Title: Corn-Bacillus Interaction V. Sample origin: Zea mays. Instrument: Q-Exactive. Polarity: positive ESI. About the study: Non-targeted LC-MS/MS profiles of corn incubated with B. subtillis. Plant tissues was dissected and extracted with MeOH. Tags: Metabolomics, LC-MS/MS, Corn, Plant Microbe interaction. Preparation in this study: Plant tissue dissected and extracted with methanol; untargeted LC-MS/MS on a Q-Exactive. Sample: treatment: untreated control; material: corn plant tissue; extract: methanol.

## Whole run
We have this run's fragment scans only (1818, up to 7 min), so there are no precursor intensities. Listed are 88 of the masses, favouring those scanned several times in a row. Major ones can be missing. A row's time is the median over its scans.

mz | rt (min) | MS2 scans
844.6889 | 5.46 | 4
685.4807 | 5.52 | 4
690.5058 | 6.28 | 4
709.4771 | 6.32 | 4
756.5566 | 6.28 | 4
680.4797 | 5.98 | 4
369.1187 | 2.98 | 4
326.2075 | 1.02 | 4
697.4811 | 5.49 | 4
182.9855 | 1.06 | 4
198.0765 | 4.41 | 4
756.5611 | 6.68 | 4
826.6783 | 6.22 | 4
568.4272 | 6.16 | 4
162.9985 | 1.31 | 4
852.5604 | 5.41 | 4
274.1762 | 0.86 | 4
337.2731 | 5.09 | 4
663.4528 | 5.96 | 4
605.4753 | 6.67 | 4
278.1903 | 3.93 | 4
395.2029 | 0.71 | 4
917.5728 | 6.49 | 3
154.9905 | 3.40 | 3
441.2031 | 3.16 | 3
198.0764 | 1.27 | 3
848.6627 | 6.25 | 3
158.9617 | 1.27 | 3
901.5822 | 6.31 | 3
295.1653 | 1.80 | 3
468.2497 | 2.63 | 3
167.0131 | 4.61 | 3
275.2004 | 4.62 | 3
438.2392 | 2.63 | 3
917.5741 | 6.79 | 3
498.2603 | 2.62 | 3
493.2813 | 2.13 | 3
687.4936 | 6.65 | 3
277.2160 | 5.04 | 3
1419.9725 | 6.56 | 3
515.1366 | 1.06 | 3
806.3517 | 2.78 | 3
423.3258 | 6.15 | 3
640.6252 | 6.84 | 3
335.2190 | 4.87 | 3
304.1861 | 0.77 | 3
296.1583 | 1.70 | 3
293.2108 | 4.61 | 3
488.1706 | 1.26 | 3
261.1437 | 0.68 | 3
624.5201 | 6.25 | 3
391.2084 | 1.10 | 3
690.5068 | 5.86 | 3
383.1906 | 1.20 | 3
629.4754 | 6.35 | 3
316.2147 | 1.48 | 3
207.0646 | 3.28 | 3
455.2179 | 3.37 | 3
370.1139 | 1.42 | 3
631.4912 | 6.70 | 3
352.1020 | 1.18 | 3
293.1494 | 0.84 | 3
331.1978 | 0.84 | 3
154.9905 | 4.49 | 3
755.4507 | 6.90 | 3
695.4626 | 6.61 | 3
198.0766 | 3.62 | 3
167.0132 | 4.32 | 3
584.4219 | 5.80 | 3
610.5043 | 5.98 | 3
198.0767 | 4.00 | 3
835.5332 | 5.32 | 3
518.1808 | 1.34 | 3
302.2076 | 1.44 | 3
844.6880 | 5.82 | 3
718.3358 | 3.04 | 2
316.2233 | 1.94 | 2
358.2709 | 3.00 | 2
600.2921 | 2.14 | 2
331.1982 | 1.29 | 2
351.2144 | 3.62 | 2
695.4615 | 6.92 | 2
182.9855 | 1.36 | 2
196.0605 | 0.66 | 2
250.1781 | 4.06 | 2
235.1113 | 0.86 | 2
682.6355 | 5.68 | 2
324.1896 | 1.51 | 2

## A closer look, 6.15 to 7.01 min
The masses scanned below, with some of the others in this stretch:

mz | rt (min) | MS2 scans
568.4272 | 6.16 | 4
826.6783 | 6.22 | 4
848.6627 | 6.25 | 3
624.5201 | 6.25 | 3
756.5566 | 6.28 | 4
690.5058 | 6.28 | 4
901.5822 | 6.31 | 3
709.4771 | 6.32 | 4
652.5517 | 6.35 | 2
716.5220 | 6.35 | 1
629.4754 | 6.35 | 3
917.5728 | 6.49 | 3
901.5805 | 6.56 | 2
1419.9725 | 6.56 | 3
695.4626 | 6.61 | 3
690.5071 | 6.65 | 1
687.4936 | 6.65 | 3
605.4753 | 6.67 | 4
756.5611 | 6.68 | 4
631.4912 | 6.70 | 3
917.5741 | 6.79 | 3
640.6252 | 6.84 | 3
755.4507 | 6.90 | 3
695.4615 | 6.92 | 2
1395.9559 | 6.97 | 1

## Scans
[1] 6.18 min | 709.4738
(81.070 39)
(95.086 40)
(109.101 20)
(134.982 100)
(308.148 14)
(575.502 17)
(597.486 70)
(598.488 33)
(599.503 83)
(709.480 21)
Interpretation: Ion C38H71NaO8P+, likely [M+Na]+ of C38H71O8P; structure open. Confidence 0.92. Class: Glycerophospholipids.
Peak assignments: 81.070 = C6H9+; 95.086 = C7H11+; 109.101 = C8H13+; 134.982 = CH5NaO4P+; 599.503 = C37H68NaO4+; 709.480 = precursor

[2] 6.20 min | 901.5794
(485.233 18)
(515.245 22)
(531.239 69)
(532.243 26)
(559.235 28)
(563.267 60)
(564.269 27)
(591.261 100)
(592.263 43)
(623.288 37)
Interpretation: Ion C56H77N4O6+, likely [M+H]+ of C56H76N4O6; structure open. Confidence 0.73.
Peak assignments: 531.239 = C33H31N4O3+; 559.235 = C34H31N4O4+; 563.267 = C34H35N4O4+; 591.261 = C35H35N4O5+; 623.288 = C36H39N4O6+
Chance of each structure for C56H76N4O6 [M+H]+: C=CC1=C(C)C2=NC1=CC1=NC(=CC3=C(C)C4=C(O)C(OC)(C(=O)OC)C(=C5NC(=C2)C(C)C5CCC(=O)OCC=C(C)CCCC(C)CCCC(C)CCCC(C)C)C4=N3)C(CC)=C1C, p=0.19; something else, p=0.81

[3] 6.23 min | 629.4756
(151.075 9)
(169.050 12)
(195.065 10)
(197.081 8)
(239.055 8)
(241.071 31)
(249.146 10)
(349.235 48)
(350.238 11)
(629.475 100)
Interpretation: Ion C37H66NaO6+, likely [M+Na]+ of C37H66O6; structure open. Confidence 0.91.
Peak assignments: 151.075 = C9H11O2+; 169.050 = C8H9O4+; 195.065 = C10H11O4+; 197.081 = C10H13O4+; 241.071 = C11H13O6+; 249.146 = C13H22NaO3+; 629.475 = precursor

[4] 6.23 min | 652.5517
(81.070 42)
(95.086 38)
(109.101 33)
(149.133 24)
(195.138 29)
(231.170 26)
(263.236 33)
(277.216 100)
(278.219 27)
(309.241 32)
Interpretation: Fragments with one fitting formula: 149.133 C11H17+, 109.101 C8H13+, 95.086 C7H11+, 81.070 C6H9+. No confident formula. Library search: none.

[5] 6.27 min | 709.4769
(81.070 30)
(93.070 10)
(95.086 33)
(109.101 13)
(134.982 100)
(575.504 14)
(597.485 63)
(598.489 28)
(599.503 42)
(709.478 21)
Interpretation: Ion C38H71NaO8P+, likely [M+Na]+ of C38H71O8P; structure open. Confidence 0.93. Class: Glycerophospholipids.
Peak assignments: 81.070 = C6H9+; 93.070 = C7H9+; 95.086 = C7H11+; 109.101 = C8H13+; 134.982 = CH5NaO4P+; 599.503 = C37H68NaO4+; 709.478 = precursor

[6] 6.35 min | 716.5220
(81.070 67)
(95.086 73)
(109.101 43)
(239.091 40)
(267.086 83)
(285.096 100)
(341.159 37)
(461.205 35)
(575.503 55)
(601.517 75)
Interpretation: Lipid: PE 34:2 (C39H74NO8P, [M+H]+). Sum composition; the individual chains are not resolved.
Peak assignments: 81.070 = C6H9+; 95.086 = C7H11+; 109.101 = C8H13+; 239.091 = C12H15O5+; 575.503 = C37H67O4+

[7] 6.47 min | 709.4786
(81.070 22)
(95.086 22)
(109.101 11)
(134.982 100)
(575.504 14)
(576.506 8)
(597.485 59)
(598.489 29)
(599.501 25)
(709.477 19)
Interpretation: Ion C38H71NaO8P+, likely [M+Na]+ of C38H71O8P; structure open. Confidence 0.94. Class: Glycerophospholipids.
Peak assignments: 81.070 = C6H9+; 95.086 = C7H11+; 109.101 = C8H13+; 134.982 = CH5NaO4P+; 599.501 = C37H68NaO4+; 709.477 = precursor

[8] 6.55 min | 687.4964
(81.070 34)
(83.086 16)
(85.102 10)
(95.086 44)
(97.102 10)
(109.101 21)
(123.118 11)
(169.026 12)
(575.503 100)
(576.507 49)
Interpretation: Ion C38H72O8P+, likely [M+H]+ of C38H71O8P; structure open. Confidence 0.96. Class: Glycerophospholipids.
Peak assignments: 81.070 = C6H9+; 83.086 = C6H11+; 85.102 = C6H13+; 95.086 = C7H11+; 97.102 = C7H13+; 109.101 = C8H13+; 169.026 = C4H10O5P+; 575.503 = C37H67O4+

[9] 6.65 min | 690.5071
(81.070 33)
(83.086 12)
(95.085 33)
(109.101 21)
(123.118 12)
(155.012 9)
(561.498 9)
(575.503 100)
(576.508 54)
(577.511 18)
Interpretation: The ion is C37H73NO8P+. Confidence 1.00. Class: Glycerophospholipids.
Peak assignments: 81.070 = C6H9+; 83.086 = C6H11+; 95.085 = C7H11+; 109.101 = C8H13+; 561.498 = C33H70O4P+; 576.508 = C33H71NO4P+

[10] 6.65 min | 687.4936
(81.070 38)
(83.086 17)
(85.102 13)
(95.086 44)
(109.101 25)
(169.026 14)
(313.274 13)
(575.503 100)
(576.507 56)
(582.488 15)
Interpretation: Ion C38H72O8P+, likely [M+H]+ of C38H71O8P; structure open. Confidence 0.96. Class: Glycerophospholipids.
Peak assignments: 81.070 = C6H9+; 83.086 = C6H11+; 85.102 = C6H13+; 95.086 = C7H11+; 109.101 = C8H13+; 169.026 = C4H10O5P+; 313.274 = C19H37O3+; 575.503 = C37H67O4+

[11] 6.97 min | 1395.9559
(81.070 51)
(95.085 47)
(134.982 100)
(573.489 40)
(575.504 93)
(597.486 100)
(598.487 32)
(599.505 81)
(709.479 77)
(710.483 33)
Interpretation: The ion is C76H142NaO16P2+. Another ion of the same compound would help confirm this. Some main peaks are unassigned, so the spectrum may be mixed.

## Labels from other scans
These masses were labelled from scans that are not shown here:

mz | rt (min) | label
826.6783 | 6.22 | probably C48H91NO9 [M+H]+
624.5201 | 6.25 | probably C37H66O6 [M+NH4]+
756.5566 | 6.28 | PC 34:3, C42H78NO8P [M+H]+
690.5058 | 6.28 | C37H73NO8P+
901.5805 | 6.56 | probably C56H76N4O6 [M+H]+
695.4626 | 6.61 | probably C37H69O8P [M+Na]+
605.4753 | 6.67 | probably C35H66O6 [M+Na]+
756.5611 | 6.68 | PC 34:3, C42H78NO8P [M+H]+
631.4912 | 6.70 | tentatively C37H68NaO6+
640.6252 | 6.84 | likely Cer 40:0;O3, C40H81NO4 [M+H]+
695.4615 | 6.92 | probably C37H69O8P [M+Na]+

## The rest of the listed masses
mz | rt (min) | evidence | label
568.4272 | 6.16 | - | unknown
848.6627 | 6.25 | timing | probably [M+Na]+ of the molecule that gives 826.6783 (C48H91NO9)
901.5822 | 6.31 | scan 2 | probably C56H76N4O6 [M+H]+
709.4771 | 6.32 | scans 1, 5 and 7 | probably C38H71O8P [M+Na]+
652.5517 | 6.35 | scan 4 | unknown
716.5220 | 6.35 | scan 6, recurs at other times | PE 34:2, C39H74NO8P [M+H]+ (perhaps background, or a peak's tail)
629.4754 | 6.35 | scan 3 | probably C37H66O6 [M+Na]+
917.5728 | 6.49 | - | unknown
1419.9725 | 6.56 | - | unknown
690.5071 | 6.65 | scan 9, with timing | probably [M+NH4]+ of the molecule that gives 695.4626 (C37H69O8P)
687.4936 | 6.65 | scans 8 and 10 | probably C38H71O8P [M+H]+
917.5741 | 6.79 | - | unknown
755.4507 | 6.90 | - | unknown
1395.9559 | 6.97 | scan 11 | probably C76H142NaO16P2+ (the spectrum may be mixed)

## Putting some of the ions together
- At 6.22 min, 2 masses probably come from one molecule, C48H91NO9: 826.6783 [M+H]+ and 848.6627 [M+Na]+.
- At 6.61 min, 2 masses probably come from one molecule, C37H69O8P: 695.4626 [M+Na]+ and 690.5071 [M+NH4]+.